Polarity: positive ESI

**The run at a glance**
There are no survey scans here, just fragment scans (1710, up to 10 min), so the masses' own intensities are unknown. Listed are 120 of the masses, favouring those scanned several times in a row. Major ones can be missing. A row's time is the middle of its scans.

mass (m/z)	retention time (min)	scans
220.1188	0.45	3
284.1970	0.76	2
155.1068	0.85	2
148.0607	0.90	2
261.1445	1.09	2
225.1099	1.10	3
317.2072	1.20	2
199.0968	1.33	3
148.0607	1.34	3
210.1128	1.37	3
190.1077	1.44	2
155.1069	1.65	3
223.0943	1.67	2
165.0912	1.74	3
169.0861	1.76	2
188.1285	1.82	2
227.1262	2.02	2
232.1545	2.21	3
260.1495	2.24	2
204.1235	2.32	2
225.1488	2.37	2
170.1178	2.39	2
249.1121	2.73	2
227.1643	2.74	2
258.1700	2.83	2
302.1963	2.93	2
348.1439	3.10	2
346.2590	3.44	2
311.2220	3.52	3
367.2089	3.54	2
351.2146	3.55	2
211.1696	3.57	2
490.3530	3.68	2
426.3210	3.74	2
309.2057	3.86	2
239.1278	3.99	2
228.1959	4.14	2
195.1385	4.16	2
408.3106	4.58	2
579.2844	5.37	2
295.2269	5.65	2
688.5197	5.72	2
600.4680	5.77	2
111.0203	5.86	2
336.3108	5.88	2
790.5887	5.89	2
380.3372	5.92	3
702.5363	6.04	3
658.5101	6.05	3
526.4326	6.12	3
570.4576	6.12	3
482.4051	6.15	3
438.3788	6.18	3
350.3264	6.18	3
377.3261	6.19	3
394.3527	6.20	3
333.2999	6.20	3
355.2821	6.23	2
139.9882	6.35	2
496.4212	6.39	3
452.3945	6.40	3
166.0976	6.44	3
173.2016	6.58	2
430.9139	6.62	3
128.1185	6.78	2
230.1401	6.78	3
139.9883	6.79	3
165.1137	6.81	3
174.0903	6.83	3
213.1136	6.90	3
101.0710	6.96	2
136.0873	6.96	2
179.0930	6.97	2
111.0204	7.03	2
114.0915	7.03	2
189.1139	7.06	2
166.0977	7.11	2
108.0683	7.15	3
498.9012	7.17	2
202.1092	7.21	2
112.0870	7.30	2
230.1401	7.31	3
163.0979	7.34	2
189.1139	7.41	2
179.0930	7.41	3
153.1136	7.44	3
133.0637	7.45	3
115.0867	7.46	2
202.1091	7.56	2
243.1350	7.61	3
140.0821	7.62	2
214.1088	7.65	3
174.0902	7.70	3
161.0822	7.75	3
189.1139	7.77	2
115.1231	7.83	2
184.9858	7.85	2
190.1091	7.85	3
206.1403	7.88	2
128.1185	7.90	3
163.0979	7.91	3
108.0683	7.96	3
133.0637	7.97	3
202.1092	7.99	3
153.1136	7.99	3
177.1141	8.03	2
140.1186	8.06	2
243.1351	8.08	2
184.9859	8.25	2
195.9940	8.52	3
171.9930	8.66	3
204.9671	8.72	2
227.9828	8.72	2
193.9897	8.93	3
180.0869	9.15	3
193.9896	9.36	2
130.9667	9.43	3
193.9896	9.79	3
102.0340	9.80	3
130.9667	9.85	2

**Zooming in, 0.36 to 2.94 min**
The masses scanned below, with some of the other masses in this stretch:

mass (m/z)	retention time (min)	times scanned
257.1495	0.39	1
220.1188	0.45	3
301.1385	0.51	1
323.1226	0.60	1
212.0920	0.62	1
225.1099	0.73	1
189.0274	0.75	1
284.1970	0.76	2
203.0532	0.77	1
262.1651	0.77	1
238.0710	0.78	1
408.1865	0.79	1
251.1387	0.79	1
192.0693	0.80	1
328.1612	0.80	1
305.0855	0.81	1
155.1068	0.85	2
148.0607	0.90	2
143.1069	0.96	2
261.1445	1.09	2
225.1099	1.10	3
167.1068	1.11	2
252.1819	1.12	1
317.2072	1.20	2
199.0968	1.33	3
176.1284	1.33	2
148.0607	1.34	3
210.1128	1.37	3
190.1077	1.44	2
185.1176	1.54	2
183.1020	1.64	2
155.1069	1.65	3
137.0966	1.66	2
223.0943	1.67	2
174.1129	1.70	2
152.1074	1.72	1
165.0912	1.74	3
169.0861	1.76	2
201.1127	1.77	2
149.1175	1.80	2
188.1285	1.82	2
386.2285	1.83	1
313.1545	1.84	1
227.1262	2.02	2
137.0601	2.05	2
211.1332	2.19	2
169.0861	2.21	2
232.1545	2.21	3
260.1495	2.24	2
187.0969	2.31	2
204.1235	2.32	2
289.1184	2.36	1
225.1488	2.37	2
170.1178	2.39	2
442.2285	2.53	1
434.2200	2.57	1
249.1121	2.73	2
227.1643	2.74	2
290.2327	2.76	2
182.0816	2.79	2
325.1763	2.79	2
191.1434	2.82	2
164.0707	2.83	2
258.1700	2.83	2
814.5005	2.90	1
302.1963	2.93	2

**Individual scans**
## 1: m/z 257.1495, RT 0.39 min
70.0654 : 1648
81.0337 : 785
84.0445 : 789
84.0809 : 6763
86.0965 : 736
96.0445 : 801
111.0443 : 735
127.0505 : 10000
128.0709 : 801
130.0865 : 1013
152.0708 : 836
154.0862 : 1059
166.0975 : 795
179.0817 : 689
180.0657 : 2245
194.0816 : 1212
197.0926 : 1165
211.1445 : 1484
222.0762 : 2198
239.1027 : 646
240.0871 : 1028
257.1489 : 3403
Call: Ion C12H21N2O4+, likely [M+H]+ of C12H20N2O4; structure open. Confidence 0.84. Class: Carboxylic acids and derivatives.
Assigned peaks:
m/z 70.0654 C4H8N+
m/z 81.0337 C5H5O+
m/z 84.0445 C4H6NO+
m/z 84.0809 C5H10N+
m/z 86.0965 C5H12N+
m/z 96.0445 C5H6NO+
m/z 111.0443 C6H7O2+
m/z 127.0505 C5H7N2O2+
m/z 128.0709 C6H10NO2+
m/z 130.0865 C6H12NO2+
m/z 152.0708 C8H10NO2+
m/z 154.0862 C8H12NO2+
m/z 179.0817 C9H11N2O2+
m/z 180.0657 C9H10NO3+
m/z 194.0816 C10H12NO3+
m/z 197.0926 C9H13N2O3+ (loss of C3H8O)
m/z 211.1445 C11H19N2O2+ (loss of CH2O2)
m/z 257.1489 C12H21N2O4+ precursor

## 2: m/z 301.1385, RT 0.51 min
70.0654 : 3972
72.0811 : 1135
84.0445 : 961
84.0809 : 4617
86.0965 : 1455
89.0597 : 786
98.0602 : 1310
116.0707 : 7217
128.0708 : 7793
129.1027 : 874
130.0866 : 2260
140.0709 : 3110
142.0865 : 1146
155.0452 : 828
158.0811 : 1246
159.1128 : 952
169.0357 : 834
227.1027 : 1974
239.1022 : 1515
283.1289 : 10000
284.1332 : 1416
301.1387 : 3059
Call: Ion C13H21N2O6+, likely [M+H]+ of C13H20N2O6; structure open. Confidence 0.78.
Assigned peaks:
m/z 70.0654 C4H8N+
m/z 72.0811 C4H10N+
m/z 84.0445 C4H6NO+
m/z 84.0809 C5H10N+
m/z 86.0965 C5H12N+
m/z 89.0597 C4H9O2+
m/z 98.0602 C5H8NO+
m/z 116.0707 C5H10NO2+
m/z 128.0708 C6H10NO2+
m/z 129.1027 C6H13N2O+
m/z 130.0866 C6H12NO2+
m/z 140.0709 C7H10NO2+
m/z 142.0865 C7H12NO2+
m/z 155.0452 C6H7N2O3+
m/z 158.0811 C7H12NO3+
m/z 159.1128 C7H15N2O2+
m/z 227.1027 C10H15N2O4+ (loss of C3H6O2)
m/z 239.1022 C11H15N2O4+ (loss of C2H6O2)
m/z 283.1289 C13H19N2O5+ (loss of H2O)
m/z 301.1387 C13H21N2O6+ precursor

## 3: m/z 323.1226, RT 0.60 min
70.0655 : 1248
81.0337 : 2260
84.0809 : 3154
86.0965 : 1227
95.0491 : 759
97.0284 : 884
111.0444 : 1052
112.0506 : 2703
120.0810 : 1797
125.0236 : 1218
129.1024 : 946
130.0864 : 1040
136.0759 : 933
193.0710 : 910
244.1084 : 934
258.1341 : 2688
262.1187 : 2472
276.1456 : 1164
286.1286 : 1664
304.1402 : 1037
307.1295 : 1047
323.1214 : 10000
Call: Fragments with one fitting formula: 136.0759 C8H10NO+, 130.0864 C6H12NO2+, 129.1024 C6H13N2O+, 125.0236 C6H5O3+, 120.0810 C8H10N+, 112.0506 C4H6N3O+, 111.0444 C6H7O2+, 97.0284 C5H5O2+, 95.0491 C6H7O+, 86.0965 C5H12N+, 84.0809 C5H10N+, 81.0337 C5H5O+, 70.0655 C4H8N+. Often a marker: 136.0759 (tyrosine immonium), 120.0810 (phenylalanine immonium), 86.0965 (leucine or isoleucine immonium); isomers are possible. No formula scored well. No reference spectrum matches.

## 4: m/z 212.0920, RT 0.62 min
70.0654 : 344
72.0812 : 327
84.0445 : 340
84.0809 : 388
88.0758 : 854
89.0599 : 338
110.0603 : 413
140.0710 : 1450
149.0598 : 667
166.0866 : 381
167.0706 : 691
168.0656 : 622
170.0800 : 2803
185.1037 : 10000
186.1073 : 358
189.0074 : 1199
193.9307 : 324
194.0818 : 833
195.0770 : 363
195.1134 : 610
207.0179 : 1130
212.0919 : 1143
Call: Tentative composition C10H14NO4+. Some main peaks are unassigned, so the spectrum may be mixed.

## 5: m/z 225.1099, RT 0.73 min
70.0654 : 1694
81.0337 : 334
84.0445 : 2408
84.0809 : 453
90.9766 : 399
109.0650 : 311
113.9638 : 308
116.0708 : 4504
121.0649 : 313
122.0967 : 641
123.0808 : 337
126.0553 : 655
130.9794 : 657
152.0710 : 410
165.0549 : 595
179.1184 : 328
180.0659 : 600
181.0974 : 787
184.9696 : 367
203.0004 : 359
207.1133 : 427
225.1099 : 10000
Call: Fragments with one fitting formula: 152.0710 C8H10NO2+, 122.0967 C8H12N+, 116.0708 C5H10NO2+, 84.0809 C5H10N+, 70.0654 C4H8N+. Often a marker: 70.0654 (proline immonium); isomers are possible. No formula scored well. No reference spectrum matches.

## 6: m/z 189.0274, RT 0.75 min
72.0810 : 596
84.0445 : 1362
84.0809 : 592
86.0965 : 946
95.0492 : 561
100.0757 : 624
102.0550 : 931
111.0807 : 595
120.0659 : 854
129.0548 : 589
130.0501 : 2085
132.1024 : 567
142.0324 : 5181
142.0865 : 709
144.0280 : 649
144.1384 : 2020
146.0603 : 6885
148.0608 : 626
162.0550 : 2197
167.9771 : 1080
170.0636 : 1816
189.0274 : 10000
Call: Tentative composition C7H6N2NaO3+. Another ion of the same compound would help confirm this. Some main peaks are unassigned, so the spectrum may be mixed.

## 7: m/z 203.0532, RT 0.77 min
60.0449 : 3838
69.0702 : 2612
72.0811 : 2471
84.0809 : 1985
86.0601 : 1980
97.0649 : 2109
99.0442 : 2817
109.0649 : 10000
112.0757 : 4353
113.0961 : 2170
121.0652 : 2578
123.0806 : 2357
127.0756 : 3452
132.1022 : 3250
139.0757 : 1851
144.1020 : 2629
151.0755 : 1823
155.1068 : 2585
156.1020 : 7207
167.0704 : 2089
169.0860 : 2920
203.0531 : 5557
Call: Fragments with one fitting formula: 99.0442 C5H7O2+, 97.0649 C6H9O+, 60.0449 C2H6NO+. No formula scored well. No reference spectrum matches.

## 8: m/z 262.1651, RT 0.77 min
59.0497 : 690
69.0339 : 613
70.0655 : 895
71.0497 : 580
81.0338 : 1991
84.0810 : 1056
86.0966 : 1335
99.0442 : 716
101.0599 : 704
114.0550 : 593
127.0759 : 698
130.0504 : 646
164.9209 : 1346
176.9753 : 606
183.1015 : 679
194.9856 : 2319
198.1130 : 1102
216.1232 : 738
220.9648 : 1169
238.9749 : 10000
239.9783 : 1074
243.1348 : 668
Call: Tentative composition C12H24NO5+. Some main peaks are unassigned, so the spectrum may be mixed.

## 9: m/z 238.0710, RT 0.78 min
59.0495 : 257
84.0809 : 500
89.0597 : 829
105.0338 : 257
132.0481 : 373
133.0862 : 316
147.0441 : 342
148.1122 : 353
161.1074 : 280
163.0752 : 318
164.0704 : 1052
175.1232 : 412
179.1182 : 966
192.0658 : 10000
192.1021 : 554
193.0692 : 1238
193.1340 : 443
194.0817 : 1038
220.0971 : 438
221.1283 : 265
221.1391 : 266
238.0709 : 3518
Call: Ion C11H12NO5+, likely [M+H]+ of C11H11NO5; structure open. Confidence 0.87.
Assigned peaks:
m/z 164.0704 C9H10NO2+ (loss of C2H2O3)
m/z 192.0658 C10H10NO3+ (loss of CH2O2)
m/z 194.0817 C10H12NO3+ (loss of CO2)
m/z 238.0709 C11H12NO5+ precursor

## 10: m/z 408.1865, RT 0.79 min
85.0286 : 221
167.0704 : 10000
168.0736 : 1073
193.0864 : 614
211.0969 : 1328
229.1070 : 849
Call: Tentatively COc1cc(CC(O)CO)cc(OC)c1OC1OC(CO)C(O)C(O)C1O or a related isomer (C17H26O10, [M+NH4]+). Confidence 0.53.
Assigned peaks:
m/z 167.0704 C9H11O3+
m/z 193.0864 C11H13O3+
m/z 211.0969 C11H15O4+
m/z 229.1070 C11H17O5+

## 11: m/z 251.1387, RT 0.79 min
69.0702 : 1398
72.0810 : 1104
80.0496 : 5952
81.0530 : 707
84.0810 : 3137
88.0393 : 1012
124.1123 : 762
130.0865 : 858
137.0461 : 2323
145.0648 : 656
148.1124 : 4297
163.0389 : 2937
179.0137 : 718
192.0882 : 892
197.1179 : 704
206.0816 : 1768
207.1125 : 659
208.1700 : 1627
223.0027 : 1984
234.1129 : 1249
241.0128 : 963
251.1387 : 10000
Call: Tentative composition C13H19N2O3+. Confidence 0.57.
Assigned peaks:
m/z 69.0702 C5H9+
m/z 72.0810 C4H10N+
m/z 80.0496 C5H6N+
m/z 84.0810 C5H10N+
m/z 88.0393 C3H6NO2+
m/z 124.1123 C8H14N+
m/z 130.0865 C6H12NO2+
m/z 145.0648 C10H9O+
m/z 148.1124 C10H14N+
m/z 163.0389 C9H7O3+ (loss of C4H12N2)
m/z 197.1179 C11H17O3+ (loss of C2H2N2)
m/z 206.0816 C11H12NO3+ (loss of C2H7N)
m/z 207.1125 C11H15N2O2+ (loss of C2H4O)
m/z 234.1129 C13H16NO3+ (loss of NH3)
m/z 251.1387 C13H19N2O3+ precursor

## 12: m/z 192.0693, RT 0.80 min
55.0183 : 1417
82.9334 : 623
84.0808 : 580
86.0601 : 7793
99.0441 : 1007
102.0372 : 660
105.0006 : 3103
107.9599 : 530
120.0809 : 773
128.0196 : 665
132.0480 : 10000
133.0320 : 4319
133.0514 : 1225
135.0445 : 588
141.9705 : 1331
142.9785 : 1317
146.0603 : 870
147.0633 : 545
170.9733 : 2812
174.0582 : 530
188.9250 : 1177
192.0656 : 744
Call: [M+H]+ of C7H13NO3S, probably 3-(2-acetamidoethylsulfanyl)propanoic acid, CC(=O)NCCSCCC(=O)O. Confidence 0.71.
Ranked candidates for C7H13NO3S [M+H]+:
3-(2-acetamidoethylsulfanyl)propanoic acid, CC(=O)NCCSCCC(=O)O: 0.71
other: 0.29
Assigned peaks:
m/z 55.0183 C3H3O+
m/z 84.0808 C5H10N+
m/z 86.0601 C4H8NO+ (*CCNC(C)=O)
m/z 99.0441 C5H7O2+ (loss of C2H7NOS)
m/z 102.0372 C4H8NS+ (loss of C3H6O3)
m/z 105.0006 C3H5O2S+ (loss of C4H9NO)
m/z 132.0480 C5H10NOS+ (*CSCCNC(C)=O)
m/z 133.0320 C5H9O2S+ (*CCSCCC(=O)O)
m/z 174.0582 C7H12NO2S+ (loss of H2O)

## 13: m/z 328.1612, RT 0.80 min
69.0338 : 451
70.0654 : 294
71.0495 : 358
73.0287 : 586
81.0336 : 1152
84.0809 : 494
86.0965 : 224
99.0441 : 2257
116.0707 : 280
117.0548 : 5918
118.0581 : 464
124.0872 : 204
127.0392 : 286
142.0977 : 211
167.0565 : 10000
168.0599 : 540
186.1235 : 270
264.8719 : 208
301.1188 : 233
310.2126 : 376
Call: Reads as siloxane background ion. Confidence 0.95.

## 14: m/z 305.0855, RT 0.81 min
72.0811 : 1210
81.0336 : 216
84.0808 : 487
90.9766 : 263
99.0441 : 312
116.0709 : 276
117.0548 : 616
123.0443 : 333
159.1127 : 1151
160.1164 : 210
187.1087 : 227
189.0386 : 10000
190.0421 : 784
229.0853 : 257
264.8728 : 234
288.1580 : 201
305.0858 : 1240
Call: Tentative composition C11H14N4NaO5+. Confidence 0.58.
Ranked candidates for C11H14N4O5 [M+Na]+:
Cn1c(=O)[nH]c2c(ncn2C2CC(O)C(CO)O2)c1=O: 0.19
Cn1c(=O)[nH]c(=O)c2ncn(C3CC(O)C(CO)O3)c21: 0.06
COc1nc2c(ncn2C2CC(O)C(CO)O2)c(=O)[nH]1: 0.04
other: 0.71
Assigned peaks:
m/z 72.0811 C4H10N+
m/z 84.0808 C5H10N+
m/z 117.0548 C5H9O3+
m/z 189.0386 C6H6N4NaO2+
m/z 305.0858 C11H14N4NaO5+ precursor

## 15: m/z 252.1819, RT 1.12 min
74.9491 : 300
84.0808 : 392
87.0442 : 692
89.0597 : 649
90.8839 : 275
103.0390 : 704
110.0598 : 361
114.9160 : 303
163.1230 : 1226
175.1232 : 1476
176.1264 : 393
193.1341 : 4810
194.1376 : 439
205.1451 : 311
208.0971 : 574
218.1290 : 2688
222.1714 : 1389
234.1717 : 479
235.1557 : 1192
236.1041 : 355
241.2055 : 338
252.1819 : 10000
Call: Tentative composition C12H22N5O+. Confidence 0.68.
Ranked candidates for C12H21N5O [M+H]+:
Arglecin, CC(C)Cc1ncc(CCCNC(=N)N)[nH]c1=O: 0.26
CC(C)C1C(=O)C(CCCNC(=N)N)=NC=C1N: 0.13
other: 0.61
Assigned peaks:
m/z 84.0808 C5H10N+
m/z 110.0598 C6H8NO+
m/z 163.1230 C10H15N2+ (loss of C2H7N3O)
m/z 175.1232 C11H15N2+ (loss of CH7N3O)
m/z 193.1341 C11H17N2O+ (loss of CH5N3)
m/z 205.1451 C11H17N4+ (loss of CH5NO)
m/z 222.1714 C11H20N5+ (loss of CH2O)
m/z 234.1717 C12H20N5+ (loss of H2O)
m/z 235.1557 C12H19N4O+ (loss of NH3)
m/z 252.1819 C12H22N5O+ precursor

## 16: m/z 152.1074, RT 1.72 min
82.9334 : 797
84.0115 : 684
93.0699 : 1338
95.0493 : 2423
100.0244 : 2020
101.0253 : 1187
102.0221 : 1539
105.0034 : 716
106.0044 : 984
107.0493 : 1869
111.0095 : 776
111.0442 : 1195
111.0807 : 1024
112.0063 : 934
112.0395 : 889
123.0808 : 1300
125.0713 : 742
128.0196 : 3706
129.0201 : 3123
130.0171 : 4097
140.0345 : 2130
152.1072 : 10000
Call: Tentative composition C9H14NO+. This scan alone may not settle the call.

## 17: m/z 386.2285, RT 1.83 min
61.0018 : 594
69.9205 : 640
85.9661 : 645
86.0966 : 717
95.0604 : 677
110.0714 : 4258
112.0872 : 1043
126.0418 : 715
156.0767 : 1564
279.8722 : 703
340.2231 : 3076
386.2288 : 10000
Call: Tentative composition C18H32N3O6+. Confidence 0.62. Class: Carboxylic acids and derivatives.
Assigned peaks:
m/z 86.0966 C5H12N+
m/z 95.0604 C5H7N2+
m/z 110.0714 C5H8N3+
m/z 112.0872 C5H10N3+
m/z 126.0418 C5H6N2O2+•
m/z 156.0767 C6H10N3O2+
m/z 340.2231 C17H30N3O4+ (loss of CH2O2)
m/z 386.2288 C18H32N3O6+ precursor

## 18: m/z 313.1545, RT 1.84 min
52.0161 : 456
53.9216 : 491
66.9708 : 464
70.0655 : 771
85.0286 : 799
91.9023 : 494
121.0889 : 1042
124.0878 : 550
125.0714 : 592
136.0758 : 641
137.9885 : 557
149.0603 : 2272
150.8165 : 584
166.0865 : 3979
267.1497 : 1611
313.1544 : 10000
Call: Tentative composition C18H21N2O3+. Confidence 0.89.
Assigned peaks:
m/z 70.0655 C4H8N+
m/z 85.0286 C4H5O2+
m/z 121.0889 C8H11N+•
m/z 125.0714 C6H9N2O+
m/z 136.0758 C8H10NO+
m/z 149.0603 C9H9O2+
m/z 166.0865 C9H12NO2+
m/z 267.1497 C17H19N2O+ (loss of CH2O2)
m/z 313.1544 C18H21N2O3+ precursor

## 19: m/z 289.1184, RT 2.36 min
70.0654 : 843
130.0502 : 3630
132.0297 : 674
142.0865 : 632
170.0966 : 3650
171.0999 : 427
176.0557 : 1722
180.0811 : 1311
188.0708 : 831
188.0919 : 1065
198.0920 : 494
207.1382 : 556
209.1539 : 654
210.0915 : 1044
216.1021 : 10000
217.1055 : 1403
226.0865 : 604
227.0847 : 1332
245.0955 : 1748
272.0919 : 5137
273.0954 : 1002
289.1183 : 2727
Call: Ion formula C15H17N2O4+; adduct and structure open. Confidence 0.96.
Assigned peaks:
m/z 70.0654 C4H8N+
m/z 130.0502 C5H8NO3+
m/z 132.0297 C4H6NO4+
m/z 142.0865 C7H12NO2+
m/z 170.0966 C12H12N+
m/z 180.0811 C13H10N+
m/z 188.0708 C11H10NO2+
m/z 198.0920 C13H12NO+ (loss of C2H5NO3)
m/z 210.0915 C14H12NO+ (loss of CH5NO3)
m/z 216.1021 C13H14NO2+ (loss of C2H3NO2)
m/z 226.0865 C14H12NO2+ (loss of CH5NO2)
m/z 272.0919 C15H14NO4+ (loss of NH3)
m/z 289.1183 C15H17N2O4+ precursor

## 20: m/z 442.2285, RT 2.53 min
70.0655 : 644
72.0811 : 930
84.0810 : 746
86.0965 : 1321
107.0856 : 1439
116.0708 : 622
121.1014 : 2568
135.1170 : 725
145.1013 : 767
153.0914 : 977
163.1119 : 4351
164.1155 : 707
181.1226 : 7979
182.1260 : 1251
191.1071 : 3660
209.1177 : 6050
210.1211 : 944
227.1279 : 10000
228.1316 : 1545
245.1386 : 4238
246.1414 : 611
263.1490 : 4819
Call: Ion C18H36NO11+, likely [M+NH4]+ of C18H32O11; structure open. Confidence 0.97.
Assigned peaks:
m/z 107.0856 C8H11+
m/z 121.1014 C9H13+
m/z 135.1170 C10H15+
m/z 145.1013 C11H13+
m/z 153.0914 C9H13O2+
m/z 163.1119 C11H15O+
m/z 181.1226 C11H17O2+
m/z 191.1071 C12H15O2+
m/z 209.1177 C12H17O3+
m/z 227.1279 C12H19O4+
m/z 245.1386 C12H21O5+
m/z 263.1490 C12H23O6+

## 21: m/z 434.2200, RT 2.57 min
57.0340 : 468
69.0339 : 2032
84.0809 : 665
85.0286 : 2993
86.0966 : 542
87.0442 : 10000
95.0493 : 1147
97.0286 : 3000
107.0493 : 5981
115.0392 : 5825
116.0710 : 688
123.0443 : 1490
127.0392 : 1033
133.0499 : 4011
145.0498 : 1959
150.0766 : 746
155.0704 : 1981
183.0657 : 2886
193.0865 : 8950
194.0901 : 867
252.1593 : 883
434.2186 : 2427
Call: Fragments with one fitting formula: 155.0704 C8H11O3+, 150.0766 C5H12NO4+, 145.0498 C6H9O4+, 133.0499 C5H9O4+, 127.0392 C6H7O3+, 123.0443 C7H7O2+, 116.0710 C5H10NO2+, 115.0392 C5H7O3+, 107.0493 C7H7O+, 97.0286 C5H5O2+, 95.0493 C6H7O+, 87.0442 C4H7O2+, 86.0966 C5H12N+, 85.0286 C4H5O2+, 84.0809 C5H10N+, 69.0339 C4H5O+. Candidate ion formulas, none certain: C20H36NO7S+ 0.14. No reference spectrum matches.

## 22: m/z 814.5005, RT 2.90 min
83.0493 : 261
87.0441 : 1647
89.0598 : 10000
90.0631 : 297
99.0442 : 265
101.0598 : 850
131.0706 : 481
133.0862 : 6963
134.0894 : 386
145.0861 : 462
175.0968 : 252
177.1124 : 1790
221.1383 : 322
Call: Ion C35H76NO19+, likely [M+NH4]+ of C35H72O19; structure open. Confidence 0.90.
Ranked candidates for C35H72O19 [M+NH4]+:
OCCOCCOCCOCCOCCOCCOCCOCCOCCOCCOCCOCCOCCOCCOCCOCCOCC(O)CO (in silico): 0.08
OCCOCCOCCOCCOCC(COCCOCCOCCO)(COCCOCCOCCOCCO)COCCOCCOCCOCCO: 0.05
other: 0.87
Assigned peaks:
m/z 87.0441 C4H7O2+
m/z 89.0598 C4H9O2+
m/z 101.0598 C5H9O2+
m/z 131.0706 C6H11O3+
m/z 133.0862 C6H13O3+
m/z 145.0861 C7H13O3+
m/z 177.1124 C8H17O4+

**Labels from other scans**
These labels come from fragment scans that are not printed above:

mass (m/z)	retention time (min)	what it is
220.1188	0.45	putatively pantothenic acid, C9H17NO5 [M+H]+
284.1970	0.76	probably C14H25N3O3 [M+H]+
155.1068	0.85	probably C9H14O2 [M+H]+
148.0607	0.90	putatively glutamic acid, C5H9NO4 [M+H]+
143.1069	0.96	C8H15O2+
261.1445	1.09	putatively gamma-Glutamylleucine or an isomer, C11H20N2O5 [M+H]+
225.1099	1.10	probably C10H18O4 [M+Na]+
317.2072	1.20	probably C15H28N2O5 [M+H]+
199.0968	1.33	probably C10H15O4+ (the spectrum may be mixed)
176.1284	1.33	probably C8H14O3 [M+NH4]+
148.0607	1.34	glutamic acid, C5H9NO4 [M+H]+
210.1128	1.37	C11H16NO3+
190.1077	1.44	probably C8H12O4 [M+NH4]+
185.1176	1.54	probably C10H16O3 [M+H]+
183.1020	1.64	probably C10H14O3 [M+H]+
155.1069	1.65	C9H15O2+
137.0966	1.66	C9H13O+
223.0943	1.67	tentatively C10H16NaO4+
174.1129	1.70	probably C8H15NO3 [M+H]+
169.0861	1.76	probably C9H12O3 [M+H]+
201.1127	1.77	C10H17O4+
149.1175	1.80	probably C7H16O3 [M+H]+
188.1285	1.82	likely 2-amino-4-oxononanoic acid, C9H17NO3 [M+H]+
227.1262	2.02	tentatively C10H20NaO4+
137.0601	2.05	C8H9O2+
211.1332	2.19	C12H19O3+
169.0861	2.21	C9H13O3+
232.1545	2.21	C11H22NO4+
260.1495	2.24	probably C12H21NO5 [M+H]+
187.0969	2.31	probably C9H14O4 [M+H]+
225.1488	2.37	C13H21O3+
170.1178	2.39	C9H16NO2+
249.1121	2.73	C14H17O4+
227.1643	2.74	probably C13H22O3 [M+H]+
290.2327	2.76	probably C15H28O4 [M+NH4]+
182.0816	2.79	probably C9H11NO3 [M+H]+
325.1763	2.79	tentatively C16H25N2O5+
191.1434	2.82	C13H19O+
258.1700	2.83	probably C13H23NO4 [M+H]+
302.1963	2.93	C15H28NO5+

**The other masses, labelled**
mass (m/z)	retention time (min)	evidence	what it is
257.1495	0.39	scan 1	probably C12H20N2O4 [M+H]+
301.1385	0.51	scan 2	probably C13H20N2O6 [M+H]+
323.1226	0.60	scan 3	not assigned
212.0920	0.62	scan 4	tentatively C10H14NO4+ (the spectrum may be mixed)
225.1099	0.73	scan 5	not assigned
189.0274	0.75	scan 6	tentatively C7H6N2NaO3+ (the spectrum may be mixed)
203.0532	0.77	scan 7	not assigned
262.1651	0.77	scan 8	tentatively C12H24NO5+ (the spectrum may be mixed)
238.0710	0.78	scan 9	probably C11H11NO5 [M+H]+
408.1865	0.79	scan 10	tentatively COc1cc(CC(O)CO)cc(OC)c1OC1OC(CO)C(O)C(O)C1O or an isomer, C17H26O10 [M+NH4]+
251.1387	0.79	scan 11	tentatively C13H19N2O3+
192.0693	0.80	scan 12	likely 3-(2-acetamidoethylsulfanyl)propanoic acid, C7H13NO3S [M+H]+
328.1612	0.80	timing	probably [M+2Na-H]+ of the molecule that gives 284.1970 (C14H25N3O3)
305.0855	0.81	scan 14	tentatively C11H14N4NaO5+
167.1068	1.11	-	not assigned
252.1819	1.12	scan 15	tentatively C12H22N5O+
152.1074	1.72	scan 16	tentatively C9H14NO+
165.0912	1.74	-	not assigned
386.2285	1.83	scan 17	tentatively C18H32N3O6+
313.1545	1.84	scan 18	tentatively C18H21N2O3+
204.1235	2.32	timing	probably [M+NH4]+ of the molecule that gives 187.0969 (C9H14O4)
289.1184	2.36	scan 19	C15H17N2O4+
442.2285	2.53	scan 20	probably C18H32O11 [M+NH4]+
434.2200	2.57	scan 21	not assigned
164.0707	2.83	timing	probably [M+H-H2O]+ of the molecule that gives 182.0816 (C9H11NO3)
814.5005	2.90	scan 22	probably C35H72O19 [M+NH4]+, in a PEG-type series, so probably a contaminant

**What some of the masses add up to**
- At 0.76 min, 2 masses probably come from one molecule, C14H25N3O3: 284.1970 [M+H]+ and 328.1612 [M+2Na-H]+.
- At 2.31 min, 2 masses probably come from one molecule, C9H14O4: 187.0969 [M+H]+ and 204.1235 [M+NH4]+.
- At 2.79 min, 2 masses probably come from one molecule, C9H11NO3: 182.0816 [M+H]+ and 164.0707 [M+H-H2O]+.